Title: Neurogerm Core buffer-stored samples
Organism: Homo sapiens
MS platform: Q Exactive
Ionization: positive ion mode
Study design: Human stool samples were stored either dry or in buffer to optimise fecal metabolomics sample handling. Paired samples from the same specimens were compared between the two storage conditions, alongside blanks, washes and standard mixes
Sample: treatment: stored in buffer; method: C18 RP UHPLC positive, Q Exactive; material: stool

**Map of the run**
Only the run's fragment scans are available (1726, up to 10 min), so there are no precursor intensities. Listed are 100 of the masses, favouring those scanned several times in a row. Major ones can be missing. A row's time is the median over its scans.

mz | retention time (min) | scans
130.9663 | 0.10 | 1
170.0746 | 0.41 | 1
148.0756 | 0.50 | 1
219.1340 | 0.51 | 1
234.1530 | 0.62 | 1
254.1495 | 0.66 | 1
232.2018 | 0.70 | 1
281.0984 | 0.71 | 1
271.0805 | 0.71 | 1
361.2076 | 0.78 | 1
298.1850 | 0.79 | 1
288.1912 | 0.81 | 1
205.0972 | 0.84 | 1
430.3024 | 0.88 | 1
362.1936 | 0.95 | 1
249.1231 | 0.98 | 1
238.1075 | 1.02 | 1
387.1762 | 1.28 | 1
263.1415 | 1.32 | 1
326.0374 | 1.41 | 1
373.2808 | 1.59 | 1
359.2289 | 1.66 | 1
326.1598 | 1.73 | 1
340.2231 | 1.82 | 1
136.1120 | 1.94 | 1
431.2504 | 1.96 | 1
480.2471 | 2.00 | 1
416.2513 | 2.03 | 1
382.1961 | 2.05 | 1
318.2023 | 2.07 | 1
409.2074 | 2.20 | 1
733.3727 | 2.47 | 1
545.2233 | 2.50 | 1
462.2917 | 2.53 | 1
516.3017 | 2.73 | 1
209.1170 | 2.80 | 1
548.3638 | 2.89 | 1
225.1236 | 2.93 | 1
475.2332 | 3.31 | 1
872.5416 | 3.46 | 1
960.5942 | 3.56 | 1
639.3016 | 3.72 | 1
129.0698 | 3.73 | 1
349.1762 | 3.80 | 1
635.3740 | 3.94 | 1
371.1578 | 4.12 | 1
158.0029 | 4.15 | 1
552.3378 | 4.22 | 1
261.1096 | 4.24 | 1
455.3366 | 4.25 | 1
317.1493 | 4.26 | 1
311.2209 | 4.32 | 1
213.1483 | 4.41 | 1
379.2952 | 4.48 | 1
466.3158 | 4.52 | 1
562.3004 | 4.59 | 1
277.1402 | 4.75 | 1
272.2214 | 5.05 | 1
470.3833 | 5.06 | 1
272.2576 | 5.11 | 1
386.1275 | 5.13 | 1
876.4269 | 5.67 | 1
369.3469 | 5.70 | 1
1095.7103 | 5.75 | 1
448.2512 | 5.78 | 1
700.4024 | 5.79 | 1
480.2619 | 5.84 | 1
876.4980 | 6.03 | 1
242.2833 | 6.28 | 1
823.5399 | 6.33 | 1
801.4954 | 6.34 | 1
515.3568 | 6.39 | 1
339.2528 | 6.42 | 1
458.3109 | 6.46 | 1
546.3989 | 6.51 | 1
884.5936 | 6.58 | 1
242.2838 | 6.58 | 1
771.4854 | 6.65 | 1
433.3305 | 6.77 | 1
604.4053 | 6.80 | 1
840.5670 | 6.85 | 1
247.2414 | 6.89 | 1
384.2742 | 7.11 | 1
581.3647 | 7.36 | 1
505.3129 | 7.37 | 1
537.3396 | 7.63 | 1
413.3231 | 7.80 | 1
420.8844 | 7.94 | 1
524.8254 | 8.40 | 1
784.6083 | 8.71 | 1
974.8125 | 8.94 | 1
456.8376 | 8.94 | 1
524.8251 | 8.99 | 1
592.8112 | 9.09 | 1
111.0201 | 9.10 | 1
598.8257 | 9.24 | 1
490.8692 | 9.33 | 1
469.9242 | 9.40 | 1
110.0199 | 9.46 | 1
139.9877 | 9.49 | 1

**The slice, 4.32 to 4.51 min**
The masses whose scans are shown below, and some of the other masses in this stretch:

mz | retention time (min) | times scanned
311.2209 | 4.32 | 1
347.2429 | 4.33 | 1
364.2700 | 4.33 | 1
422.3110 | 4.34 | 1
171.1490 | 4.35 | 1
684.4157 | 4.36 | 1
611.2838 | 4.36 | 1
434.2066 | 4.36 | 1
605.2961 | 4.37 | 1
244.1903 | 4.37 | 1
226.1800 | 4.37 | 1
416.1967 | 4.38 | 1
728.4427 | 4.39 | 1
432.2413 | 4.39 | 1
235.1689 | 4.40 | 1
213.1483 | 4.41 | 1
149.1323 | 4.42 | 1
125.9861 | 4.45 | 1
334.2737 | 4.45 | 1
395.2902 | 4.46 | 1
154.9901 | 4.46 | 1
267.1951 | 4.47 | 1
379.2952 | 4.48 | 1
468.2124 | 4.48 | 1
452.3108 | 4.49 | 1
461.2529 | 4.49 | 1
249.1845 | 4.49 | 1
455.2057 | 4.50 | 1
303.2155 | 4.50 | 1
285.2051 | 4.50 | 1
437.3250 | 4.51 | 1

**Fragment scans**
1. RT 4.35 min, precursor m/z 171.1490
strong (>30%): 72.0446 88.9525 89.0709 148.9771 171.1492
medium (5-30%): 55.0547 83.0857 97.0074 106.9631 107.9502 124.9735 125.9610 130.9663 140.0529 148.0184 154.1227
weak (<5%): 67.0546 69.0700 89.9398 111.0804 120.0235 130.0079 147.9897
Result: The ion is C9H19N2O+. (p = 0.96).
Fragment ions:
- 171.1492 C9H19N2O+ (precursor)
- 154.1227 C9H16NO+ (loss of NH3)
- 89.0709 C3H9N2O+ (loss of C6H10)
- 83.0857 C6H11+ (loss of C3H8N2O)
- 72.0446 C3H6NO+ (loss of C6H13N)
- 55.0547 C4H7+
Ranked candidates for C9H18N2O [M+H]+:
- 3-Cyclohexyl-1,1-dimethylurea, CN(C)C(=O)NC1CCCCC1, p=37%
- not listed, p=63%

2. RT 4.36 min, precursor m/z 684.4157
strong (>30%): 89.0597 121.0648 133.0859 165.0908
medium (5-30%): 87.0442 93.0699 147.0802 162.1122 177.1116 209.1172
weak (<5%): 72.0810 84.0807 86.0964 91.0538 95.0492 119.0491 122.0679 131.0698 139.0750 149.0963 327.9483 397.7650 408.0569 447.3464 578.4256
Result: [M+NH4]+ of C32H58O14; best candidate, uncertain: OCCOCCOCCOCCOCCOCCOCCOCCOCCOCCOCCOCCOCCOc1ccccc1. (p = 0.60). Class: Phenol ethers.
Fragment ions:
- 209.1172 C12H17O3+
- 177.1116 C8H17O4+
- 165.0908 C10H13O2+
- 162.1122 C7H16NO3+
- 147.0802 C10H11O+
- 133.0859 C6H13O3+
- 121.0648 C8H9O+
- 93.0699 C7H9+
- 89.0597 C4H9O2+
- 87.0442 C4H7O2+
Ranked candidates for C32H58O14 [M+NH4]+:
- OCCOCCOCCOCCOCCOCCOCCOCCOCCOCCOCCOCCOCCOc1ccccc1, p=60%
- not listed, p=40%

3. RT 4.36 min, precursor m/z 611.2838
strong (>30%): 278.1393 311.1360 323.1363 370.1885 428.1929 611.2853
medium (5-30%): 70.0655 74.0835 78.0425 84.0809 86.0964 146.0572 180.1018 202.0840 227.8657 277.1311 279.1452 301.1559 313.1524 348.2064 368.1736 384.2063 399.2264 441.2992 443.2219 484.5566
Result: C33H40N4NaO6+; most likely C33H40N4O6 as [M+Na]+. No structure assigned. (p = 0.88). Class: Tetrapyrroles and derivatives.
Fragment ions:
- 611.2853 C33H40N4NaO6+ (precursor)
- 428.1929 C24H27N3NaO3+
- 384.2063 C25H26N3O+
- 370.1885 C22H25N3NaO+
- 368.1736 C22H23N3NaO+
- 348.2064 C22H26N3O+
- 323.1363 C17H20N2NaO3+
- 313.1524 C16H22N2NaO3+
- 301.1559 C20H22NaO+
- 279.1452 C13H19N4O3+
- 278.1393 C15H20NO4+
- 277.1311 C16H18N2NaO+
- 202.0840 C10H13NNaO2+
- 180.1018 C10H14NO2+
- 146.0572 C7H9NNaO+
- 86.0964 C5H12N+
- 84.0809 C5H10N+
- 70.0655 C4H8N+
Ranked candidates for C33H40N4O6 [M+Na]+:
- CC=C1C(=Cc2[nH]c(C=C3N=C(CC4NC(=O)C(CC)=C4C)C(C)=C3CCC(=O)O)c(CCC(=O)O)c2C)NC(=O)C1C (in silico), p=10%
- not listed, p=90%

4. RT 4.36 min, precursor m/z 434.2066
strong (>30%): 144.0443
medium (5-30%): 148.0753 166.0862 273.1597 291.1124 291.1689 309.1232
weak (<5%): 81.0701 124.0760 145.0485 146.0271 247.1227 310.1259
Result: C25H28N3O4+; most likely C25H27N3O4 as [M+H]+. No structure assigned. (p = 0.79).
Fragment ions:
- 309.1232 C18H17N2O3+
- 291.1124 C18H15N2O2+
- 273.1597 C16H21N2O2+
- 166.0862 C9H12NO2+
- 148.0753 C9H10NO+
- 144.0443 C9H6NO+

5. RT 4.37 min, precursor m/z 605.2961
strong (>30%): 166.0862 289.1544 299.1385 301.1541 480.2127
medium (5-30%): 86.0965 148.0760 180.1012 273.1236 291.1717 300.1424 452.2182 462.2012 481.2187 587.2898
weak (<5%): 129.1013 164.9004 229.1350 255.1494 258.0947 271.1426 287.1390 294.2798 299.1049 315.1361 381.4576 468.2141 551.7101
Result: C33H41N4O7+; most likely C33H40N4O7 as [M+H]+. No structure assigned. (p = 0.97).
Fragment ions:
- 480.2127 C26H30N3O6+
- 462.2012 C26H28N3O5+
- 452.2182 C25H30N3O5+
- 301.1541 C17H21N2O3+
- 299.1385 C17H19N2O3+
- 289.1544 C16H21N2O3+
- 273.1236 C15H17N2O3+
- 255.1494 C16H19N2O+
- 180.1012 C10H14NO2+
- 166.0862 C9H12NO2+
- 148.0760 C9H10NO+
- 129.1013 C6H13N2O+
- 86.0965 C5H12N+

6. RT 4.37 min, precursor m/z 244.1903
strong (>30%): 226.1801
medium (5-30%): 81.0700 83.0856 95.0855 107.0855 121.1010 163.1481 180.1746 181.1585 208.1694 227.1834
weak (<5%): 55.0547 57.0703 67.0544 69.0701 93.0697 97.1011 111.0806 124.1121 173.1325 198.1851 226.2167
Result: C13H26NO3+; most likely C13H25NO3 as [M+H]+. No structure assigned. (p = 0.99). Class: Fatty Acyls.
Fragment ions:
- 226.1801 C13H24NO2+ (loss of H2O)
- 208.1694 C13H22NO+ (loss of 2 H2O)
- 198.1851 C12H24NO+ (loss of CH2O2)
- 181.1585 C12H21O+ (loss of CH5NO2)
- 180.1746 C12H22N+ (loss of CH2O2 + H2O)
- 173.1325 C13H17+
- 163.1481 C12H19+
- 121.1010 C9H13+
- 107.0855 C8H11+
- 97.1011 C7H13+
- 95.0855 C7H11+
- 83.0856 C6H11+
- 81.0700 C6H9+
Ranked candidates for C13H25NO3 [M+H]+:
- 13-amino-13-oxotridecanoic acid, NC(=O)CCCCCCCCCCCC(=O)O (in silico), p=21%
- not listed, p=79%

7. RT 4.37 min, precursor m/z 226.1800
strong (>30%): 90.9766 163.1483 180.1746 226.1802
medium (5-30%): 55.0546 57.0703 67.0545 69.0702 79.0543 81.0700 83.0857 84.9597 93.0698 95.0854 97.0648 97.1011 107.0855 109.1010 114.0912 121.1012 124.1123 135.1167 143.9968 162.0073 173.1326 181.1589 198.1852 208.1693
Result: Comes out with scan 6, and together they fit one molecule, C13H25NO3, as [M+H]+ there and [M+H-H2O]+ here. The ion is then C13H24NO2+.
Fragment ions:
- 226.1802 C13H24NO2+ (precursor)
- 208.1693 C13H22NO+ (loss of H2O)
- 198.1852 C12H24NO+ (loss of CO)
- 181.1589 C12H21O+ (loss of CH3NO)
- 180.1746 C12H22N+ (loss of CH2O2)
- 173.1326 C13H17+ (loss of 2 H2O + NH3)
- 163.1483 C12H19+ (loss of CH5NO2)
- 135.1167 C10H15+ (loss of C3H9NO2)
- 124.1123 C8H14N+
- 121.1012 C9H13+
- 114.0912 C6H12NO+
- 109.1010 C8H13+
- 107.0855 C8H11+
- 97.1011 C7H13+
- 97.0648 C6H9O+
- 95.0854 C7H11+
- 93.0698 C7H9+
- 83.0857 C6H11+
- 81.0700 C6H9+
- 79.0543 C6H7+
- 69.0702 C5H9+
- 67.0545 C5H7+
- 57.0703 C4H9+
- 55.0546 C4H7+

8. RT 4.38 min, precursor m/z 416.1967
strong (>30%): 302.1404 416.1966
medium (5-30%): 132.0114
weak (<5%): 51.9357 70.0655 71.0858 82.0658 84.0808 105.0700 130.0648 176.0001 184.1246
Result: The ion is C25H26N3O3+. This ion alone may not settle the call. (p = 0.92).
Fragment ions:
- 416.1966 C25H26N3O3+ (precursor)
- 302.1404 C20H18N2O+•
- 130.0648 C9H8N+
- 105.0700 C8H9+
- 84.0808 C5H10N+
- 82.0658 C5H8N+
- 71.0858 C5H11+
- 70.0655 C4H8N+

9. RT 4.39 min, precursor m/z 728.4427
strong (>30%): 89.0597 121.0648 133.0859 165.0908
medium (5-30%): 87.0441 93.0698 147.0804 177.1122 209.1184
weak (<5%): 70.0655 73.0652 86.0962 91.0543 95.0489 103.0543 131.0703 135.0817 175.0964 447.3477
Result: [M+NH4]+ of C34H62O15; best candidate, uncertain: OCCOCCOCCOCCOCCOCCOCCOCCOCCOCCOCCOCCOCCOCCOc1ccccc1. (p = 0.64).
Fragment ions:
- 177.1122 C8H17O4+
- 165.0908 C10H13O2+
- 147.0804 C10H11O+
- 133.0859 C6H13O3+
- 121.0648 C8H9O+
- 93.0698 C7H9+
- 89.0597 C4H9O2+
- 87.0441 C4H7O2+
Ranked candidates for C34H62O15 [M+NH4]+:
- OCCOCCOCCOCCOCCOCCOCCOCCOCCOCCOCCOCCOCCOCCOc1ccccc1, p=64%
- not listed, p=36%

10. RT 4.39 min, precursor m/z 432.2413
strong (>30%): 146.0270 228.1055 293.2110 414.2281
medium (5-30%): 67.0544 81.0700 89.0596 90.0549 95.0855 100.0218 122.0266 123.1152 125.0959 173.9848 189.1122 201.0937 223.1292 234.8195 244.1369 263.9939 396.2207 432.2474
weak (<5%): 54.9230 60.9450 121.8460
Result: C21H38NO6S+; most likely C21H37NO6S as [M+H]+. No structure assigned. (p = 0.89).
Fragment ions:
- 396.2207 C21H34NO4S+ (loss of 2 H2O)
- 293.2110 C18H29O3+
- 244.1369 C12H22NO2S+
- 228.1055 C11H18NO2S+
- 201.0937 C10H17O2S+
- 189.1122 C9H17O4+
- 173.9848 C5H4NO4S+
- 146.0270 C5H8NO2S+
- 125.0959 C8H13O+
- 122.0266 C3H8NO2S+
- 100.0218 C4H6NS+
- 95.0855 C7H11+
- 90.0549 C3H8NO2+
- 81.0700 C6H9+
- 67.0544 C5H7+

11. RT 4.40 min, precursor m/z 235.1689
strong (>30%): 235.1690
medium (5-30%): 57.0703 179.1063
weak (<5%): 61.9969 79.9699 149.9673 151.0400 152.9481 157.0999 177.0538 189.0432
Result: Likely 3,5-Ditert-butyl-4-hydroxybenzaldehyde, CC(C)(C)c1cc(C=O)cc(C(C)(C)C)c1O (C15H22O2, [M+H]+). This scan alone may not settle the call. (p = 0.73).
Fragment ions:
- 235.1690 C15H23O2+ (precursor)
- 179.1063 C11H15O2+ from *c1cc(C=O)cc(C(C)(C)C)c1O
- 57.0703 C4H9+ from *C(C)(C)C
Ranked candidates for C15H22O2 [M+H]+:
- 3,5-Ditert-butyl-4-hydroxybenzaldehyde, CC(C)(C)c1cc(C=O)cc(C(C)(C)C)c1O, p=73%
- 3,5-Di-tert-butylsalicylaldehyde, CC(C)(C)c1cc(C=O)c(O)c(C(C)(C)C)c1, p=8%
- not listed, p=19%

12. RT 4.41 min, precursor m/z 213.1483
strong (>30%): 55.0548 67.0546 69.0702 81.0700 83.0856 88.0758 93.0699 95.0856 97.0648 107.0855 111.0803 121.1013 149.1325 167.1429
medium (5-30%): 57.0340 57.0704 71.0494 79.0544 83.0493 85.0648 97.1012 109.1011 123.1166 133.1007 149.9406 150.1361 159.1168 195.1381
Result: The ion is C12H21O3+. (p = 1.00).
Fragment ions:
- 195.1381 C12H19O2+ (loss of H2O)
- 167.1429 C11H19O+ (loss of CH2O2)
- 159.1168 C12H15+ (loss of 3 H2O)
- 149.1325 C11H17+ (loss of CH2O2 + H2O)
- 133.1007 C10H13+
- 123.1166 C9H15+ (loss of C3H6O3)
- 121.1013 C9H13+ (loss of C3H8O3)
- 111.0803 C7H11O+
- 109.1011 C8H13+
- 107.0855 C8H11+
- 97.1012 C7H13+
- 97.0648 C6H9O+
- 95.0856 C7H11+
- 93.0699 C7H9+
- 85.0648 C5H9O+
- 83.0856 C6H11+
- 83.0493 C5H7O+
- 81.0700 C6H9+
- 79.0544 C6H7+
- 71.0494 C4H7O+
- 69.0702 C5H9+
- 67.0546 C5H7+
- 57.0704 C4H9+
- 57.0340 C3H5O+
- 55.0548 C4H7+

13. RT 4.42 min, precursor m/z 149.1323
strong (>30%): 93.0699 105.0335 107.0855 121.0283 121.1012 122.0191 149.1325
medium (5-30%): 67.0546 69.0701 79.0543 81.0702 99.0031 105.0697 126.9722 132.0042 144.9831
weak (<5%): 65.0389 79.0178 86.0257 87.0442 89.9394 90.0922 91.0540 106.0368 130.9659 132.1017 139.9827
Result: The ion is C11H17+.

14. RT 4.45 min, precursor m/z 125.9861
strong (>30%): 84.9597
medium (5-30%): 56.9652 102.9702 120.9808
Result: Likely calcium adduct ion: CaC3H4NO2+. (p = 0.65)

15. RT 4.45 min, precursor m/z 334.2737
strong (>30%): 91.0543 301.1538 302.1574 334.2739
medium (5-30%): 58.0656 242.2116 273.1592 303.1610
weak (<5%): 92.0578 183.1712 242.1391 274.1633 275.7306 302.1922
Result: C21H36NO2+; most likely C21H36NO2 as [M]+. No structure assigned. Much of the strong signal is not assigned to this ion.

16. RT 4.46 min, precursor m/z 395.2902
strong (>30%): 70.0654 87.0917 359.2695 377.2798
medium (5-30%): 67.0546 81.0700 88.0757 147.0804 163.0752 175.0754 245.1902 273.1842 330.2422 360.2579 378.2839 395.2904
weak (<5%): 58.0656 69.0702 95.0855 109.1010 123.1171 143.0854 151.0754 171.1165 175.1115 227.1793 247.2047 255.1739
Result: C22H39N2O4+; most likely C22H38N2O4 as [M+H]+. No structure assigned. (p = 0.84).
Fragment ions:
- 395.2904 C22H39N2O4+ (precursor)
- 377.2798 C22H37N2O3+ (loss of H2O)
- 359.2695 C22H35N2O2+ (loss of 2 H2O)
- 330.2422 C21H32NO2+
- 245.1902 C17H25O+
- 175.0754 C11H11O2+
- 163.0752 C10H11O2+
- 151.0754 C9H11O2+
- 147.0804 C10H11O+
- 109.1010 C8H13+
- 88.0757 C4H10NO+
- 87.0917 C4H11N2+
- 81.0700 C6H9+
- 70.0654 C4H8N+
- 67.0546 C5H7+
- 58.0656 C3H8N+

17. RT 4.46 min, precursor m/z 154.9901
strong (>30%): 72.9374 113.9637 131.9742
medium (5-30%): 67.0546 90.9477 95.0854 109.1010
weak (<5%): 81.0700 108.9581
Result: Reads as inorganic or metal-containing ion. (p = 0.80)

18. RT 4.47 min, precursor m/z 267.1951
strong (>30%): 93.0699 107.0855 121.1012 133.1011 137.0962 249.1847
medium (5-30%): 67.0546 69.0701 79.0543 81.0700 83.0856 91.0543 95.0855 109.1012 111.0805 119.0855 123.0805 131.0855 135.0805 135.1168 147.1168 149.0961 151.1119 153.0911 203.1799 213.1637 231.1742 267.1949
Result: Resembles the [M+H-2H2O]+ spectrum of FA 18:2;O3 (m/z 293.2111); the precursor differs by -C2H2. Ion formula C16H27O3+. The formula is firmer than the structure.
Fragment ions:
- 267.1949 C16H27O3+ (precursor)
- 249.1847 C16H25O2+ (loss of H2O)
- 231.1742 C16H23O+ (loss of 2 H2O)
- 213.1637 C16H21+ (loss of 3 H2O)
- 203.1799 C15H23+ (loss of CH2O2 + H2O)
- 151.1119 C10H15O+
- 149.0961 C10H13O+
- 147.1168 C11H15+
- 137.0962 C9H13O+
- 135.1168 C10H15+
- 135.0805 C9H11O+
- 133.1011 C10H13+
- 131.0855 C10H11+
- 123.0805 C8H11O+
- 121.1012 C9H13+
- 119.0855 C9H11+
- 111.0805 C7H11O+
- 109.1012 C8H13+
- 107.0855 C8H11+
- 95.0855 C7H11+
- 93.0699 C7H9+
- 91.0543 C7H7+
- 83.0856 C6H11+
- 81.0700 C6H9+
- 79.0543 C6H7+
- 69.0701 C5H9+
- 67.0546 C5H7+

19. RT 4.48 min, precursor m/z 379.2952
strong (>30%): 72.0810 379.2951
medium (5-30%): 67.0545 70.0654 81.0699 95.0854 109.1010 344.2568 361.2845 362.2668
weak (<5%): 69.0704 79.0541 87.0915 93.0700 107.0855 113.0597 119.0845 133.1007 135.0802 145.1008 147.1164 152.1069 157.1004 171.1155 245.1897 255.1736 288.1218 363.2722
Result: C22H39N2O3+; most likely C22H38N2O3 as [M+H]+. No structure assigned. (p = 0.82).
Fragment ions:
- 379.2951 C22H39N2O3+ (precursor)
- 361.2845 C22H37N2O2+ (loss of H2O)
- 245.1897 C17H25O+
- 147.1164 C11H15+
- 145.1008 C11H13+
- 135.0802 C9H11O+
- 133.1007 C10H13+
- 113.0597 C6H9O2+
- 109.1010 C8H13+
- 95.0854 C7H11+
- 93.0700 C7H9+
- 87.0915 C4H11N2+
- 81.0699 C6H9+
- 79.0541 C6H7+
- 72.0810 C4H10N+
- 70.0654 C4H8N+
- 69.0704 C5H9+
- 67.0545 C5H7+

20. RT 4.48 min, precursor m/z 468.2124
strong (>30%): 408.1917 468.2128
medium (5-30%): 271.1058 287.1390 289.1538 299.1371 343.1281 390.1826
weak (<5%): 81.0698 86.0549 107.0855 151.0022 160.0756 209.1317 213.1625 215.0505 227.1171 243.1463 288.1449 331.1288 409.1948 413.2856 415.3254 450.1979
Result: C25H30N3O6+; most likely C25H29N3O6 as [M+H]+. No structure assigned. (p = 0.95).
Fragment ions:
- 468.2128 C25H30N3O6+ (precursor)
- 408.1917 C23H26N3O4+ (loss of C2H4O2)
- 343.1281 C18H19N2O5+
- 331.1288 C17H19N2O5+
- 299.1371 C14H21NO6+•
- 289.1538 C16H21N2O3+
- 287.1390 C16H19N2O3+
- 271.1058 C12H17NO6+•
- 227.1171 C14H15N2O+
- 209.1317 C16H17+
- 160.0756 C10H10NO+
- 107.0855 C8H11+
- 81.0698 C6H9+
Ranked candidates for C25H29N3O6 [M+H]+:
- CCC1=C(C)C(=Cc2[nH]c(C=C3NC(=O)C(C)=C3CCC(=O)O)c(CCC(=O)O)c2C)NC1=O (in silico), p=10%
- CCC1=C(C)C(=O)NC1=Cc1[nH]c(C=C2NC(=O)C(C)=C2CCC(=O)O)c(CCC(=O)O)c1C (in silico), p=3%
- not listed, p=87%

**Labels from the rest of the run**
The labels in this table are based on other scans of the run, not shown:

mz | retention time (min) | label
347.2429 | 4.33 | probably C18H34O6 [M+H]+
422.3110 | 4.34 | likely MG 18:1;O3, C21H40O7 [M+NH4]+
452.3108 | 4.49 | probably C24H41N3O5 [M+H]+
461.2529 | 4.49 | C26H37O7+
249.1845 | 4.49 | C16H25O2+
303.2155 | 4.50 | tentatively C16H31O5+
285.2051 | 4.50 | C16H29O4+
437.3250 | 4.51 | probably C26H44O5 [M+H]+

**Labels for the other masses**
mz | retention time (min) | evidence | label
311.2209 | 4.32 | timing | probably [M+H-2H2O]+ of the molecule that gives 347.2429 (C18H34O6)
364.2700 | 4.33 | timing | probably [M+NH4]+ of the molecule that gives 347.2429 (C18H34O6)
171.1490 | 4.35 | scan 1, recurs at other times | C9H19N2O+ (perhaps background, or a peak's tail)
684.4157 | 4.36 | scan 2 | tentatively OCCOCCOCCOCCOCCOCCOCCOCCOCCOCCOCCOCCOCCOc1ccccc1, C32H58O14 [M+NH4]+, usually a lab contaminant
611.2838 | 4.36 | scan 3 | probably C33H40N4O6 [M+Na]+
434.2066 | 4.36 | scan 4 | probably C25H27N3O4 [M+H]+
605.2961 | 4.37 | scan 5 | probably C33H40N4O7 [M+H]+
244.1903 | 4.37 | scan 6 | probably C13H25NO3 [M+H]+
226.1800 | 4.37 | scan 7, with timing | probably [M+H-H2O]+ of the molecule that gives 244.1903 (C13H25NO3)
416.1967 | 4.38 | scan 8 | probably C25H26N3O3+
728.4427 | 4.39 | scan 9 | tentatively OCCOCCOCCOCCOCCOCCOCCOCCOCCOCCOCCOCCOCCOCCOc1ccccc1, C34H62O15 [M+NH4]+, usually a lab contaminant
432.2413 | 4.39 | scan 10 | probably C21H37NO6S [M+H]+
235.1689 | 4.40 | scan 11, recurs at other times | likely 3,5-Ditert-butyl-4-hydroxybenzaldehyde, C15H22O2 [M+H]+, usually a lab contaminant (perhaps background, or a peak's tail)
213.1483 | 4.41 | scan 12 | C12H21O3+
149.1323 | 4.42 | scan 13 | probably C11H17+
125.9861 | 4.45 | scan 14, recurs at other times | probably a calcium adduct ion (perhaps background, or a peak's tail)
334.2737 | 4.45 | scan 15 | probably C21H36NO2 [M]+ (the spectrum may be mixed)
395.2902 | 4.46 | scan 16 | probably C22H38N2O4 [M+H]+
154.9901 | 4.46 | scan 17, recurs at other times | probably an inorganic or metal-containing ion (perhaps background, or a peak's tail)
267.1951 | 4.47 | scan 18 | C16H27O3+
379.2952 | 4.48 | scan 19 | probably C22H38N2O3 [M+H]+
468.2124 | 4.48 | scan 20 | probably C25H29N3O6 [M+H]+
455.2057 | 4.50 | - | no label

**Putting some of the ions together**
- At 4.33 min, 3 masses probably come from one molecule, C18H34O6: 347.2429 [M+H]+, 364.2700 [M+NH4]+ and 311.2209 [M+H-2H2O]+.
- At 4.37 min, 2 masses probably come from one molecule, C13H25NO3: 244.1903 [M+H]+ and 226.1800 [M+H-H2O]+.